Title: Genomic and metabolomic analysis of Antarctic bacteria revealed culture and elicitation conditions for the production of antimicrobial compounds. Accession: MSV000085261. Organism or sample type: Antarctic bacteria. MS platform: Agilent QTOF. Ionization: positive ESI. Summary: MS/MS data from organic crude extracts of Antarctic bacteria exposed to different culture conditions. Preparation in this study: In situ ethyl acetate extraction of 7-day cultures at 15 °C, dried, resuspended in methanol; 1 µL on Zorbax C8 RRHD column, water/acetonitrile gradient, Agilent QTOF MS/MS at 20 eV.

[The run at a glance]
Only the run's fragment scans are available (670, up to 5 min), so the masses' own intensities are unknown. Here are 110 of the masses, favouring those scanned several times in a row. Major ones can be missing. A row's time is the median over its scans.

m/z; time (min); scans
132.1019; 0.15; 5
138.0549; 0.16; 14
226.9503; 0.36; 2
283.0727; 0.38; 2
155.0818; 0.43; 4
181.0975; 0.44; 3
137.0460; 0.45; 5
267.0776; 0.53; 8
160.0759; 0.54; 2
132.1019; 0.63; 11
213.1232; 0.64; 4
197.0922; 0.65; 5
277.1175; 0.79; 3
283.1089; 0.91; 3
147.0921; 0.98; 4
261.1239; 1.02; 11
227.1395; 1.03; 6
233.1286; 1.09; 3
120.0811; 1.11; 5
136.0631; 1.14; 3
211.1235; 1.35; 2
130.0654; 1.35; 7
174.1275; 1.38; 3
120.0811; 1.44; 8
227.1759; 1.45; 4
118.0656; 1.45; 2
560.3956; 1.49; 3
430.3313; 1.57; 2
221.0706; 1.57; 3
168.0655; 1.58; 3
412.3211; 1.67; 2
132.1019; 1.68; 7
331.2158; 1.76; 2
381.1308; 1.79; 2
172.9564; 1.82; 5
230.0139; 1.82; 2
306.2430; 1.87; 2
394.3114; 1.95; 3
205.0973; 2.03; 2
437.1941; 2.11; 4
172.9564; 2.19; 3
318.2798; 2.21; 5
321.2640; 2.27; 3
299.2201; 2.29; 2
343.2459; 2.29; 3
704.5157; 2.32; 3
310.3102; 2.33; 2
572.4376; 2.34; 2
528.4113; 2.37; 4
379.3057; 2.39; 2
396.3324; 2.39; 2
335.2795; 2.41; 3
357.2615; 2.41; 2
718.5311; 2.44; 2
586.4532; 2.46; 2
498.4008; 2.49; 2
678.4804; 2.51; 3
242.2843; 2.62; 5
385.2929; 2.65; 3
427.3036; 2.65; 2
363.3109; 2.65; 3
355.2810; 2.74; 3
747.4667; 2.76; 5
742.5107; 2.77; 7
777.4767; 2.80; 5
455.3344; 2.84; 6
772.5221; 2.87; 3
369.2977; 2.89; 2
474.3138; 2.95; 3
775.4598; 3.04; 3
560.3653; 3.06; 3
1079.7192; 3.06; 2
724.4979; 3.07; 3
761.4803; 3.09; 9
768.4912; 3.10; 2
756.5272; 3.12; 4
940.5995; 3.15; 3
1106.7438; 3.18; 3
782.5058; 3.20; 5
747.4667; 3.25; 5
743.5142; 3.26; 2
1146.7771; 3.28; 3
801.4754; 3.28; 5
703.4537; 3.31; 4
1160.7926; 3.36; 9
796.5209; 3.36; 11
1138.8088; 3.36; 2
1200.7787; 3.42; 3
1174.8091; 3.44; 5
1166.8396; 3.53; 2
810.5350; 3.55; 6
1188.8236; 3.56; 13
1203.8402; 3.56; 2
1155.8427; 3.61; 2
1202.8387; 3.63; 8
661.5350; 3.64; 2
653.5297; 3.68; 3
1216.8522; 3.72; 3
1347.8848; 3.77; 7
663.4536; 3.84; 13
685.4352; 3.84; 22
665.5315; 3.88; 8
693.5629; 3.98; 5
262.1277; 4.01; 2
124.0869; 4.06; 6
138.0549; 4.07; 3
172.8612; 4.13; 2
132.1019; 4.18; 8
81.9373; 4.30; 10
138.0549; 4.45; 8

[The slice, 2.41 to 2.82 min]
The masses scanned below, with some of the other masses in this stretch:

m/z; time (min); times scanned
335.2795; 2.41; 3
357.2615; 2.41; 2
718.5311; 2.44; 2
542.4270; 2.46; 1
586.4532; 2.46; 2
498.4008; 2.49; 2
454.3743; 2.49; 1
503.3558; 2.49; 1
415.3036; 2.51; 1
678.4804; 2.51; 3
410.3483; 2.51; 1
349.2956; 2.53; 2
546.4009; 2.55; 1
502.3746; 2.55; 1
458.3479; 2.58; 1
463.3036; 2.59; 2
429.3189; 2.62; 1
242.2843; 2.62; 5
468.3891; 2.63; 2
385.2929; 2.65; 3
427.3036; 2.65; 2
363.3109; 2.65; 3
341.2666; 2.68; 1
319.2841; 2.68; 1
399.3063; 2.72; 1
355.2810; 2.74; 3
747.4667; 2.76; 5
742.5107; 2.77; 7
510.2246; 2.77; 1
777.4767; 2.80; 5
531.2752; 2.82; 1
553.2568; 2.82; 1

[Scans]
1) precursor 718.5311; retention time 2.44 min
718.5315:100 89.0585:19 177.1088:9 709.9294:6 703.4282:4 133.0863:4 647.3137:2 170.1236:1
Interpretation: Likely formula C35H72O13 ([M+NH4]+, ion C35H76NO13+). Estimated probability 0.74.
Chance of each structure for C35H72O13 [M+NH4]+:
CCCCCCCCCCCOCCOCCOCCOCCOCCOCCOCCOCCOCCOCCOCCOCCO, p=27%
CCCCCCCOCOC(COCCCCCCC)OCCOCCOCCOCCOCCOCCOCCOCCOCCO, p=3%
other, p=70%
Peaks:
718.5315: C35H76NO13+ precursor
133.0863: C6H13O3+
89.0585: C4H9O2+

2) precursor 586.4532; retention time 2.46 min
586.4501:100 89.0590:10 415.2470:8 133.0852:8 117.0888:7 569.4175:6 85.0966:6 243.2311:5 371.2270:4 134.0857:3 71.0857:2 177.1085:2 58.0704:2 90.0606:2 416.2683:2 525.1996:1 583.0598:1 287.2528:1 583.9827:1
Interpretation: Tentative composition C29H64NO10+. This scan alone may not settle the call.

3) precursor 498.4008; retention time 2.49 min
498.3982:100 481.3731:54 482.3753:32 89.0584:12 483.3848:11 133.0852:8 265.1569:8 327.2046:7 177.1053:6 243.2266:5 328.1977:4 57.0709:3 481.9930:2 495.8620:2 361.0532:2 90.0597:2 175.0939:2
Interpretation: Likely formula C25H52O8 ([M+NH4]+, ion C25H56NO8+). Estimated probability 0.89. Class: Organooxygen compounds. This scan alone may not settle the call.
Chance of each structure for C25H52O8 [M+NH4]+:
CCCCCCCCCCCOCCOCCOCCOCCOCCOCCOCCO, p=42%
other, p=58%
Peaks:
498.3982: C25H56NO8+ precursor
481.3731: C25H53O8+ (NH3 lost)
328.1977: C13H30NO8+
133.0852: C6H13O3+
89.0584: C4H9O2+
57.0709: C4H9+

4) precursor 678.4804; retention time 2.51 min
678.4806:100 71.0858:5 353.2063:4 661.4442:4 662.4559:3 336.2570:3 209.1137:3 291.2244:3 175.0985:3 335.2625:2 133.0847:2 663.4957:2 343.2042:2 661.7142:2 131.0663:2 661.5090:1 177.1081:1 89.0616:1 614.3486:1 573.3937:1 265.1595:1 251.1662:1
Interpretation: Tentative composition C35H68NO11+. This scan alone may not settle the call. Estimated probability 0.81.
Peaks:
678.4806: C35H68NO11+ precursor
661.4442: C35H65O11+ (NH3 lost)
573.3937: C31H57O9+
343.2042: C25H27O+
265.1595: C19H21O+
133.0847: C6H13O3+
71.0858: C5H11+

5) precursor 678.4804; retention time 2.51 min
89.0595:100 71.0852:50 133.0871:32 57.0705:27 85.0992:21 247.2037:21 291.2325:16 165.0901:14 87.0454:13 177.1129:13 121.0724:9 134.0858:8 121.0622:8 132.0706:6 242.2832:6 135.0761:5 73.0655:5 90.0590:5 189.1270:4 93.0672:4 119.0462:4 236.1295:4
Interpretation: Composition C35H68NO11+; not identified further. Estimated probability 0.99. Class: Phenol ethers.
Peaks:
291.2325: C19H31O2+
247.2037: C17H27O+
242.2832: C16H36N+
189.1270: C13H17O+
177.1129: C8H17O4+
165.0901: C10H13O2+
89.0595: C4H9O2+
87.0454: C4H7O2+
73.0655: C4H9O+
71.0852: C5H11+
57.0705: C4H9+

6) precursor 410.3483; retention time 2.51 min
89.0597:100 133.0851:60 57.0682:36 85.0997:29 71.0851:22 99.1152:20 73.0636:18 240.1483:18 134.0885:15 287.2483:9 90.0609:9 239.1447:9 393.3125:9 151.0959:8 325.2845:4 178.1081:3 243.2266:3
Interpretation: [M+NH4]+ of C21H44O6; a weak lead is 2-[2-[2-[2-(2-undecoxyethoxy)ethoxy]ethoxy]ethoxy]ethanol, CCCCCCCCCCCOCCOCCOCCOCCOCCO or something close to it. Estimated probability 0.55. Class: Organooxygen compounds.
Peaks:
151.0959: C6H15O4+
99.1152: C7H15+
85.0997: C6H13+
73.0636: C4H9O+
71.0851: C5H11+
57.0682: C4H9+

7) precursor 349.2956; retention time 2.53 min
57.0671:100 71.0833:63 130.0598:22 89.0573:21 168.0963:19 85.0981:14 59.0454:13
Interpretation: Composition C19H41O5+; not identified further. This scan alone may not settle the call. Some main peaks are unassigned, so the spectrum may be mixed.

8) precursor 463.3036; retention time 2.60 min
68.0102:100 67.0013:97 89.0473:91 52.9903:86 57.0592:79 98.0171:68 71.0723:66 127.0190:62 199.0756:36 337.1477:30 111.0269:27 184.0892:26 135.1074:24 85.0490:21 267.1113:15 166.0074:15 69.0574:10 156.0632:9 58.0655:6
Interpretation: Tentative composition C25H44NaO6+. This scan alone may not settle the call.

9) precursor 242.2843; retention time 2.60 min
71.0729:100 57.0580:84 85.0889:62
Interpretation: Tentative composition C16H36N+.

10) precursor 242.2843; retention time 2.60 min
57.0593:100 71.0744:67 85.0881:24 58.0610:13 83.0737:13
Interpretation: Composition C16H36N+; not identified further. This scan alone may not settle the call.

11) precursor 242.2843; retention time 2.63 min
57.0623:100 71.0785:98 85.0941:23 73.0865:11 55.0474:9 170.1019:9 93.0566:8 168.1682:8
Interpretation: Composition C16H36N+; not identified further. This scan alone may not settle the call. Some main peaks are unassigned, so the spectrum may be mixed.

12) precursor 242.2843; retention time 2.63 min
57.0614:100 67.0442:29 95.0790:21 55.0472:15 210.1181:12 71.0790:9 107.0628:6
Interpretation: Tentative composition C16H36N+. Some main peaks are unassigned, so the spectrum may be mixed.

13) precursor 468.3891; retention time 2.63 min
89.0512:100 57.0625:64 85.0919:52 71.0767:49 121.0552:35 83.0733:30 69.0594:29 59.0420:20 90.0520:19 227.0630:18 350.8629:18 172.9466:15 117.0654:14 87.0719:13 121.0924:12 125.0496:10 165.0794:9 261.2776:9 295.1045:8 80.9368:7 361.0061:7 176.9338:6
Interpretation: Tentative composition C24H54NO7+. This scan alone may not settle the call. Some main peaks are unassigned, so the spectrum may be mixed.

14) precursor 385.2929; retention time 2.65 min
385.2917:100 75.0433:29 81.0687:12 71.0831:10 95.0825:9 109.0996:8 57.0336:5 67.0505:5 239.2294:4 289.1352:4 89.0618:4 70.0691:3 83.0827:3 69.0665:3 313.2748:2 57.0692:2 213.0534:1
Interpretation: Tentative composition C20H42NaO5+. Estimated probability 0.58.
Chance of each structure for C20H42O5 [M+Na]+:
3-(2-hydroxy-3-tetradecoxypropoxy)propane-1,2-diol, CCCCCCCCCCCCCCOCC(O)COCC(O)CO, p=24%
other, p=76%
Peaks:
385.2917: C20H42NaO5+ precursor
313.2748: C19H37O3+
75.0433: C3H7O2+
57.0692: C4H9+
57.0336: C3H5O+

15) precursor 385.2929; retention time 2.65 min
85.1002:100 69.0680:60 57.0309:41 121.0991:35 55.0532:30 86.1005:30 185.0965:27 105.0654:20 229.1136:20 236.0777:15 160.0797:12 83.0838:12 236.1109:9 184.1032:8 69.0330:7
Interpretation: Likely 3,6,9,12-Tetraoxatetracosan-1-ol, CCCCCCCCCCCCOCCOCCOCCOCCO or a close isomer (C20H42O5, [M+Na]+). Estimated probability 0.84. Class: Organooxygen compounds. This ion alone may not settle the call.
Peaks:
85.1002: C6H13+
83.0838: C6H11+
69.0680: C5H9+
69.0330: C4H5O+
55.0532: C4H7+

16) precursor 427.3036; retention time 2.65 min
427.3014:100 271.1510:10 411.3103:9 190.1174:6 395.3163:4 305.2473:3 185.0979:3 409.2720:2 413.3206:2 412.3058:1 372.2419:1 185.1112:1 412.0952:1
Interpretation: Ranked ion formulas (unconfirmed): C24H43O6+ 0.46.

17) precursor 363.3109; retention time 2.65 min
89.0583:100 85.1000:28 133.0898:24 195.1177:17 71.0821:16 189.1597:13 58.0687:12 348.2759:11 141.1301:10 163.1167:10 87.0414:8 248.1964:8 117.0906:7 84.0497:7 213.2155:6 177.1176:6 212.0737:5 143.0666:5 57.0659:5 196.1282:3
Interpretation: Appears at about the same time as scan 15, and together they fit one molecule, C20H42O5, as [M+Na]+ there and [M+H]+ here. [M+H]+ of C20H42O5; a weak lead is 3,6,9,12-Tetraoxatetracosan-1-ol, CCCCCCCCCCCCOCCOCCOCCOCCO or something close to it. Estimated probability 0.55. Class: Organooxygen compounds. This scan alone may not settle the call.
Chance of each structure for C20H42O5 [M+H]+:
3,6,9,12-Tetraoxatetracosan-1-ol, CCCCCCCCCCCCOCCOCCOCCOCCO, p=46%
2-[2-[2-[2-(7-methylundecoxy)ethoxy]ethoxy]ethoxy]ethanol, CCCCC(C)CCCCCCOCCOCCOCCOCCO, p=3%
2-[2-[2-[2-(10-methylundecoxy)ethoxy]ethoxy]ethoxy]ethanol, CC(C)CCCCCCCCCOCCOCCOCCOCCO, p=3%
other, p=48%
Peaks:
117.0906: C6H13O2+
85.1000: C6H13+

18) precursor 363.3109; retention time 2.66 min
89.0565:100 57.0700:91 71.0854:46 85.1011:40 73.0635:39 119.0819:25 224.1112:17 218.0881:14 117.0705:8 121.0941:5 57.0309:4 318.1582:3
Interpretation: Comes out with scan 15, and together they fit one molecule, C20H42O5, as [M+Na]+ there and [M+H]+ here. Likely 3,6,9,12-Tetraoxatetracosan-1-ol, CCCCCCCCCCCCOCCOCCOCCOCCO or a close isomer (C20H42O5, [M+H]+). Estimated probability 0.84. Class: Organooxygen compounds.
Peaks:
117.0705: C9H9+
85.1011: C6H13+
73.0635: C4H9O+
71.0854: C5H11+
57.0700: C4H9+

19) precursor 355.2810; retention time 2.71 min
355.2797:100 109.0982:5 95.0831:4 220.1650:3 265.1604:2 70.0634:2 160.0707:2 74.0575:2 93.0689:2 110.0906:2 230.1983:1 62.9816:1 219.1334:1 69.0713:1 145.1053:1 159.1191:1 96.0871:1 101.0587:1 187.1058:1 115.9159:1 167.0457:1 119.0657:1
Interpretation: By mass alone: 70.0634 C4H8N+, 69.0713 C5H9+. Often a marker: 70.0634 (proline immonium); isomers are possible.

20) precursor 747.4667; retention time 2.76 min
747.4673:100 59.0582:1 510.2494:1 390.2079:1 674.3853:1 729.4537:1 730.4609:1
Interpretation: Tentative composition C40H68NaO11+. This scan alone may not settle the call.

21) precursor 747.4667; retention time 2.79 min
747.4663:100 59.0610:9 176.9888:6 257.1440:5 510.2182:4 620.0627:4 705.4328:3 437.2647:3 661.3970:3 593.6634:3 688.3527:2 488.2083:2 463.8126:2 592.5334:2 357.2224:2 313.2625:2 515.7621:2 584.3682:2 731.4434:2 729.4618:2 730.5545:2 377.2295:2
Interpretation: Tentative composition C40H68NaO11+. This scan alone may not settle the call.

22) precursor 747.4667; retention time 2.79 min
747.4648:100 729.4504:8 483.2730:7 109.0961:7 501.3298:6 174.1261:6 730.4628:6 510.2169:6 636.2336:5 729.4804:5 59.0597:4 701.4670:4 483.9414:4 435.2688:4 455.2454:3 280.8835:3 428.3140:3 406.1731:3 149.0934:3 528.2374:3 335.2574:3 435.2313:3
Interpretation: Tentative composition C40H68NaO11+. This scan alone may not settle the call.

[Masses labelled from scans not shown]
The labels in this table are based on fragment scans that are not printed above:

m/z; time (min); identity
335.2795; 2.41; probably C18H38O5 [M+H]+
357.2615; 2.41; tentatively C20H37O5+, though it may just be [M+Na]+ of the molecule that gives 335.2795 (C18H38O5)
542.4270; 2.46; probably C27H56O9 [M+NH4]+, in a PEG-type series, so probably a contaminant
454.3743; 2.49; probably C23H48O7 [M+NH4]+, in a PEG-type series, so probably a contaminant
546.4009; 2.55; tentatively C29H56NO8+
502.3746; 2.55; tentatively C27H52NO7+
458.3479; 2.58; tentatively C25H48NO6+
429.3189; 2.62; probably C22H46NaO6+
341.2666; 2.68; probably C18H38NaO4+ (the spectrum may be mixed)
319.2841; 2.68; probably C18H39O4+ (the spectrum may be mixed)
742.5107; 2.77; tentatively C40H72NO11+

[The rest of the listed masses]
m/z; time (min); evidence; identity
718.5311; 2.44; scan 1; probably C35H72O13 [M+NH4]+
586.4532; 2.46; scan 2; tentatively C29H64NO10+, in a PEG-type series, so probably a contaminant
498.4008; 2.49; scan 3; probably C25H52O8 [M+NH4]+, in a PEG-type series, so probably a contaminant
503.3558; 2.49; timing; probably [M+Na]+ of the molecule that gives 498.4008 (C25H52O8), in a PEG-type series, so probably a contaminant
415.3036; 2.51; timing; probably [M+Na]+ of the molecule that gives 410.3483 (C21H44O6), usually a lab contaminant
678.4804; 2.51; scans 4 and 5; tentatively C35H68NO11+
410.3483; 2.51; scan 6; tentatively 2-[2-[2-[2-(2-undecoxyethoxy)ethoxy]ethoxy]ethoxy]ethanol or an isomer, C21H44O6 [M+NH4]+, usually a lab contaminant
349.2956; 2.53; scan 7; probably C19H41O5+ (the spectrum may be mixed)
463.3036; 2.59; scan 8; tentatively C25H44NaO6+
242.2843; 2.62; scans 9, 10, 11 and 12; tentatively C16H36N+
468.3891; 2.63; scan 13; tentatively C24H54NO7+ (the spectrum may be mixed)
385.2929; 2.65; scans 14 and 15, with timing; probably [M+Na]+ of the molecule that gives 363.3109 (likely 3,6,9,12-Tetraoxatetracosan-1-ol or an isomer), usually a lab contaminant
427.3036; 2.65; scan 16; unassigned
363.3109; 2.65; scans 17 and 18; likely 3,6,9,12-Tetraoxatetracosan-1-ol or an isomer, C20H42O5 [M+H]+, usually a lab contaminant
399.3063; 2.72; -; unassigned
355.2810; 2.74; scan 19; unassigned
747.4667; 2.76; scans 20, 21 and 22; tentatively C40H68NaO11+
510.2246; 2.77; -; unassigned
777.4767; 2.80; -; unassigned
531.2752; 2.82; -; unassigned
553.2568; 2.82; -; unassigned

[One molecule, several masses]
- At 2.49 min, 2 masses probably come from one molecule, C25H52O8, in a PEG-type series, so probably a contaminant: 498.4008 [M+NH4]+ and 503.3558 [M+Na]+.
- At 2.51 min, 2 masses probably come from one molecule, tentatively 2-[2-[2-[2-(2-undecoxyethoxy)ethoxy]ethoxy]ethoxy]ethanol or an isomer (C21H44O6), usually a lab contaminant: 410.3483 [M+NH4]+ and 415.3036 [M+Na]+.
- At 2.65 min, 2 masses probably come from one molecule, likely 3,6,9,12-Tetraoxatetracosan-1-ol or an isomer (C20H42O5), usually a lab contaminant: 363.3109 [M+H]+ and 385.2929 [M+Na]+.